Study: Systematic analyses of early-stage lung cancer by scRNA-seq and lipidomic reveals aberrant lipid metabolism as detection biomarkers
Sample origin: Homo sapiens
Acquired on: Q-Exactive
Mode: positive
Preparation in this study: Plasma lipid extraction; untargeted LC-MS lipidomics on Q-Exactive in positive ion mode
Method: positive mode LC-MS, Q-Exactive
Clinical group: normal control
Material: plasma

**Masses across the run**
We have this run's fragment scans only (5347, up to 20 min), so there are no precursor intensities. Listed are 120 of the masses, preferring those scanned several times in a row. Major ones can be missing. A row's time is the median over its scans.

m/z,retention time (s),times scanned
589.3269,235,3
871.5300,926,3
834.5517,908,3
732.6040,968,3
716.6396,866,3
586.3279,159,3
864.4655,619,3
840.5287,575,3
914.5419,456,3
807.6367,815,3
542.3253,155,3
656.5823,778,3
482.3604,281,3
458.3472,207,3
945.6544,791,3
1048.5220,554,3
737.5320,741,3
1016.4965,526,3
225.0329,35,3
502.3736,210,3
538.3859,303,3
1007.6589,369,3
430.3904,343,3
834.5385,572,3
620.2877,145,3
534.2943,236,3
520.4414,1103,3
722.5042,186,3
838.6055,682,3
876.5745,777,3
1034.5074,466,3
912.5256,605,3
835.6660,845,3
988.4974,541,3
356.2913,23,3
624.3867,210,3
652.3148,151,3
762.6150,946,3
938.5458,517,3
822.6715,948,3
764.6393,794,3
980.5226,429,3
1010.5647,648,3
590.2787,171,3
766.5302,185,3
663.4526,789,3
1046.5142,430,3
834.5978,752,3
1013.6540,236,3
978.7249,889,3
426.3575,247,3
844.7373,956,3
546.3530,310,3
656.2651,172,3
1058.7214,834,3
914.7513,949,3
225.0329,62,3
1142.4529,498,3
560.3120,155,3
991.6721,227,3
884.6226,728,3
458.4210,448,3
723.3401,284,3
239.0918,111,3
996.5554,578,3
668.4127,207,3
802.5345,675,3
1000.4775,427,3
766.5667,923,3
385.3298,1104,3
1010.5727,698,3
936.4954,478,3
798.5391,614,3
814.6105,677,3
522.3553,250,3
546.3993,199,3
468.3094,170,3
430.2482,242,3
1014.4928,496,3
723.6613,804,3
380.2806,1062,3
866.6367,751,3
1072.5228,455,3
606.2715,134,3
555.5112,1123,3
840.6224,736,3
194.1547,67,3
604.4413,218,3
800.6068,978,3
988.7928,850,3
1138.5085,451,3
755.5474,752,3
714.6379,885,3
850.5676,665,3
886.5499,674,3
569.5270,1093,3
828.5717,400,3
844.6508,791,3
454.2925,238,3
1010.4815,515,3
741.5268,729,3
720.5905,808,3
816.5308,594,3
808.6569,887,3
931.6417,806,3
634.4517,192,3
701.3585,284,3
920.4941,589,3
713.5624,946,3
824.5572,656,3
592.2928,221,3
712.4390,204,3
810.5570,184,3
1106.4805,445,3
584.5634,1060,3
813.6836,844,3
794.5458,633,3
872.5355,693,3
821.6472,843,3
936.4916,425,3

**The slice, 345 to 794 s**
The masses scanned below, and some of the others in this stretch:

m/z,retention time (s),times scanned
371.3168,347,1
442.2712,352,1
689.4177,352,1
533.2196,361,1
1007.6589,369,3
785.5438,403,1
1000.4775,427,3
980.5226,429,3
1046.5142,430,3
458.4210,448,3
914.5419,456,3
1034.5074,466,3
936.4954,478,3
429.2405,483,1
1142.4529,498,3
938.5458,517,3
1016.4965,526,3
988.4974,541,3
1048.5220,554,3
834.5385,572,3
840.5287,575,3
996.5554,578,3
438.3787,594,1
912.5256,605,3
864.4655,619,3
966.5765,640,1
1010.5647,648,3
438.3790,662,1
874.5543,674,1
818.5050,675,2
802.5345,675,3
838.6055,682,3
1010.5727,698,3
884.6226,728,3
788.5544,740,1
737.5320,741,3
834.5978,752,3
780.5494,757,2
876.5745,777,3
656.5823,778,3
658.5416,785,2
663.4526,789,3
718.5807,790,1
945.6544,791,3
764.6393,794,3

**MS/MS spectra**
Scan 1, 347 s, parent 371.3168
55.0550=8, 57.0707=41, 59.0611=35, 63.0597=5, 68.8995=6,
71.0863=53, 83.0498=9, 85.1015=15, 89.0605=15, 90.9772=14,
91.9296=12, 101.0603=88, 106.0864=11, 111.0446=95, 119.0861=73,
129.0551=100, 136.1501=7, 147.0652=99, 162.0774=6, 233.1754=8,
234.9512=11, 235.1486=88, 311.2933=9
Likely Di(2-ethylhexyl) adipate, CCCCC(CC)COC(=O)CCCCC(=O)OCC(CC)CCCC or a close isomer (C22H42O4, [M+H]+). Estimated probability 0.89. Likely class: Fatty Acyls.
Structure candidates for C22H42O4 [M+H]+, most likely first:
- Di(2-ethylhexyl) adipate, CCCCC(CC)COC(=O)CCCCC(=O)OCC(CC)CCCC 0.42
- other 0.58
Annotated peaks:
- 233.1754 C12H25O4+
- 147.0652 C6H11O4+
- 129.0551 C6H9O3+
- 119.0861 C9H11+
- 111.0446 C6H7O2+
- 101.0603 C5H9O2+
- 85.1015 C6H13+
- 83.0498 C5H7O+
- 71.0863 C5H11+
- 57.0707 C4H9+
- 55.0550 C4H7+

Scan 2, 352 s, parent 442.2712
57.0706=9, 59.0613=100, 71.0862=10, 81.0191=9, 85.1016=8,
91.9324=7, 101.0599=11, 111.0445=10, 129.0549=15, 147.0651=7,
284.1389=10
Candidate ion formulas, none certain: C25H36N3O4+ 0.21. Fragments with one fitting formula: 85.1016 C6H13+, 71.0862 C5H11+, 59.0613 C2H7N2+, 57.0706 C4H9+.

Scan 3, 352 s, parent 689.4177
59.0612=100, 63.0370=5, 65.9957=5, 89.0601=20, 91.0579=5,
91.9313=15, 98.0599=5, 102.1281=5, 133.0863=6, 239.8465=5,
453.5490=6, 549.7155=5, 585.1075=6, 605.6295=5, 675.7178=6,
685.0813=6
Fragments with one fitting formula: 102.1281 C6H16N+, 89.0601 C4H9O2+, 59.0612 C2H7N2+. Often a marker: 89.0601 (polyethylene glycol unit); isomers are possible.

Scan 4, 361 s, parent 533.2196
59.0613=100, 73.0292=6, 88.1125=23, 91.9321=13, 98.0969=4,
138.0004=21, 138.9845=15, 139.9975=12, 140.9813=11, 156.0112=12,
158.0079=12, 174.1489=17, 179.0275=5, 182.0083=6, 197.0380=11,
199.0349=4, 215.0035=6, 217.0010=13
Fragments with one fitting formula: 88.1125 C5H14N+, 73.0292 C3H5O2+, 59.0613 C2H7N2+.

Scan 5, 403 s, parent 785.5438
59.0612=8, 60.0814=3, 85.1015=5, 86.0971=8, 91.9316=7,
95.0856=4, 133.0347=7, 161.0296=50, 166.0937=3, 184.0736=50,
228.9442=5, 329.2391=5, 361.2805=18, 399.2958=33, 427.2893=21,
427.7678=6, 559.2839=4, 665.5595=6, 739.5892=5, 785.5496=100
Best ion formula, uncertain: C42H78N2O9P+. A better scan would help confirm this. Estimated probability 0.65.
Annotated peaks:
- 785.5496 C42H78N2O9P+ precursor
- 559.2839 C26H44N2O9P+
- 95.0856 C7H11+
- 86.0971 C5H12N+
- 85.1015 C6H13+
- 60.0814 C3H10N+
- 59.0612 C2H7N2+

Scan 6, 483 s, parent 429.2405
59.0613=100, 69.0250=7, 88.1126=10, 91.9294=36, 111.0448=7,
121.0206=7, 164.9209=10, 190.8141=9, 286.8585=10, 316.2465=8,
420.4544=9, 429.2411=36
Best ion formula, uncertain: C24H38KO4+. A better scan would help confirm this. Some main peaks are unassigned, so the spectrum may be mixed.

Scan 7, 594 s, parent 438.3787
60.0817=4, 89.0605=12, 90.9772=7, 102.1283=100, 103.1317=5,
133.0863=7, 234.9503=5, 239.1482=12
Best ion formula, uncertain: C23H52NO6+. Estimated probability 0.76. Likely class: Organooxygen compounds.

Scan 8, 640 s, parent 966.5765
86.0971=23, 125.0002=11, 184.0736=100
Best ion formula, uncertain: C50H90KNO12P+. Estimated probability 0.55.
Annotated peaks:
- 86.0971 C5H12N+

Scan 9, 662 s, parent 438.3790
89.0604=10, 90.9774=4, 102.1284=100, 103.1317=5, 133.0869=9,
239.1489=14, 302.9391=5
Best ion formula, uncertain: C23H52NO6+. Estimated probability 0.76. Likely class: Organooxygen compounds.
Annotated peaks:
- 239.1489 C10H23O6+

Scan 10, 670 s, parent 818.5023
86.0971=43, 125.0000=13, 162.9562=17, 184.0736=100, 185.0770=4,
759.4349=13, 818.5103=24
Losses from the precursor: C3H9N to 759.4349. Fragments with one fitting formula: 86.0971 C5H12N+.

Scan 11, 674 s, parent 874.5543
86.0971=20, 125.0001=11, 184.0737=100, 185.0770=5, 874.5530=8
Best ion formula, uncertain: C47H82NNaO10P+. Estimated probability 0.90. Likely class: Glycerophospholipids. This ion alone may not settle the call.
Annotated peaks:
- 874.5530 C47H82NNaO10P+ precursor
- 86.0971 C5H12N+

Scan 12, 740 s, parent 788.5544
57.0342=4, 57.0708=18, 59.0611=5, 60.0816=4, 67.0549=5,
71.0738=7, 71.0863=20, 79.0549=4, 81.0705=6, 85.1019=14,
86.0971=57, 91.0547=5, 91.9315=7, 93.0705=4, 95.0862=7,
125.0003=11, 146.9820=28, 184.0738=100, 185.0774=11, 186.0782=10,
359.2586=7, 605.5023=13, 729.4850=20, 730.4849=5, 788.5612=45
Best ion formula, uncertain: C44H80NNaO7P+. Estimated probability 0.89. Likely class: Glycerophospholipids.
Annotated peaks:
- 788.5612 C44H80NNaO7P+ precursor
- 730.4849 C40H70NNaO7P+ (loss of C4H10)
- 729.4850 C41H71NaO7P+ (loss of C3H9N)
- 146.9820 C2H5NaO4P+
- 95.0862 C7H11+
- 93.0705 C7H9+
- 91.0547 C7H7+
- 86.0971 C5H12N+
- 85.1019 C6H13+
- 81.0705 C6H9+
- 79.0549 C6H7+
- 71.0863 C5H11+
- 67.0549 C5H7+
- 60.0816 C3H10N+
- 57.0708 C4H9+
- 57.0342 C3H5O+

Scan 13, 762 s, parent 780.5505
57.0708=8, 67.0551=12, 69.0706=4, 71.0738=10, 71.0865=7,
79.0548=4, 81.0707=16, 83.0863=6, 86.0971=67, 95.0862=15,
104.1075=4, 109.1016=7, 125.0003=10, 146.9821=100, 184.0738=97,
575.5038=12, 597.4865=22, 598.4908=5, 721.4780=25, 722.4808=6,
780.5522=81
Composition C42H80NNaO8P+; not identified further. Estimated probability 0.98. Likely class: Glycerophospholipids. This ion alone may not settle the call.
Annotated peaks:
- 780.5522 C42H80NNaO8P+ precursor
- 721.4780 C39H71NaO8P+ (loss of C3H9N)
- 146.9821 C2H5NaO4P+
- 109.1016 C8H13+
- 104.1075 C5H14NO+
- 95.0862 C7H11+
- 86.0971 C5H12N+
- 83.0863 C6H11+
- 81.0707 C6H9+
- 79.0548 C6H7+
- 71.0865 C5H11+
- 69.0706 C5H9+
- 67.0551 C5H7+
- 57.0708 C4H9+

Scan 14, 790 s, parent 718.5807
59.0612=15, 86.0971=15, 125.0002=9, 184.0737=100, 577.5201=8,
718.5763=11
Likely formula C40H80NO7P ([M+H]+, ion C40H81NO7P+). Estimated probability 0.96. Likely class: Glycerophospholipids.
Annotated peaks:
- 718.5763 C40H81NO7P+ precursor
- 577.5201 C37H69O4+
- 125.0002 C2H6O4P+
- 86.0971 C5H12N+

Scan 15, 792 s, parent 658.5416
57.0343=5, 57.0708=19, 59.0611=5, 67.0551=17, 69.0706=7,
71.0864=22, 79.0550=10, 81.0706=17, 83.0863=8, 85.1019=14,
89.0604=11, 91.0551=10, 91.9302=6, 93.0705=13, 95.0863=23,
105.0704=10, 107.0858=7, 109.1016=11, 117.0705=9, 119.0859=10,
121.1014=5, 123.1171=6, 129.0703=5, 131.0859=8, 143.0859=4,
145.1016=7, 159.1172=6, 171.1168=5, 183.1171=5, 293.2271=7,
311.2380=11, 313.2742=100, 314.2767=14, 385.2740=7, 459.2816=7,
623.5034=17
diacylglycerol; DG 16:0_22:6; C41H68O5; [M+NH4]+.
Annotated peaks:
- 623.5034 C41H67O4+ (loss of H2O + NH3)
- 385.2740 C25H37O3+
- 313.2742 C19H37O3+
- 311.2380 C22H31O+
- 293.2271 C22H29+
- 183.1171 C14H15+
- 171.1168 C13H15+
- 159.1172 C12H15+
- 145.1016 C11H13+
- 143.0859 C11H11+
- 131.0859 C10H11+
- 129.0703 C10H9+
- 123.1171 C9H15+
- 121.1014 C9H13+
- 119.0859 C9H11+
- 117.0705 C9H9+
- 109.1016 C8H13+
- 107.0858 C8H11+
- 105.0704 C8H9+
- 95.0863 C7H11+
- 93.0705 C7H9+
- 91.0551 C7H7+
- 85.1019 C6H13+
- 83.0863 C6H11+
- 81.0706 C6H9+
- 79.0550 C6H7+
- 71.0864 C5H11+
- 69.0706 C5H9+
- 67.0551 C5H7+
- 57.0708 C4H9+
- 57.0343 C3H5O+

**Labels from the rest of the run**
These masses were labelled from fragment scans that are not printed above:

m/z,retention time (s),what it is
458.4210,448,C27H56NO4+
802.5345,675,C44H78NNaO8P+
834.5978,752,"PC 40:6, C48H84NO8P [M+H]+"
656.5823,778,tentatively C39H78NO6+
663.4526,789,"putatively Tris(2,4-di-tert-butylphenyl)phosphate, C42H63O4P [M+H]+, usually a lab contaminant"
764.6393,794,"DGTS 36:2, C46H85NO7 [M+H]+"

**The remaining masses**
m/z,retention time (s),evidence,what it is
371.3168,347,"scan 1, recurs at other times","likely Di(2-ethylhexyl) adipate or an isomer, C22H42O4 [M+H]+, usually a lab contaminant (perhaps background, or a peak's tail)"
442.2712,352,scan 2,not assigned
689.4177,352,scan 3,not assigned
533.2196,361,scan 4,not assigned
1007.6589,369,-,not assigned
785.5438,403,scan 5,tentatively C42H78N2O9P+
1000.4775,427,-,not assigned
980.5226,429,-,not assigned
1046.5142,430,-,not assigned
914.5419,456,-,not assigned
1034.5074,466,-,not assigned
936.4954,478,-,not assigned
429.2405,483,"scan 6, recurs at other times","tentatively C24H38KO4+ (the spectrum may be mixed) (perhaps background, or a peak's tail)"
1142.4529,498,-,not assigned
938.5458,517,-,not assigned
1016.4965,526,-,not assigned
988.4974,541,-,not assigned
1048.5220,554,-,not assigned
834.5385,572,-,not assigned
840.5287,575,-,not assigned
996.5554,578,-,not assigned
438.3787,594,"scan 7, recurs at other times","tentatively C23H52NO6+ (perhaps background, or a peak's tail)"
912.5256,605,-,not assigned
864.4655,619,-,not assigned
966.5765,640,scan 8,tentatively C50H90KNO12P+
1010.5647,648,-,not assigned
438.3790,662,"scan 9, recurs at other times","tentatively C23H52NO6+ (perhaps background, or a peak's tail)"
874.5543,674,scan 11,tentatively C47H82NNaO10P+
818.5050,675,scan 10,not assigned
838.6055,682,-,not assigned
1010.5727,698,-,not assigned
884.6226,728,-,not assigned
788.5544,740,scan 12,tentatively C44H80NNaO7P+
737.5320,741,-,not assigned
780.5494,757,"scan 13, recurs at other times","probably C42H80NNaO8P+ (perhaps background, or a peak's tail)"
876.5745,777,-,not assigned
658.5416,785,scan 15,"DG 16:0_22:6, C41H68O5 [M+NH4]+"
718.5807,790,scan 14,probably C40H80NO7P [M+H]+
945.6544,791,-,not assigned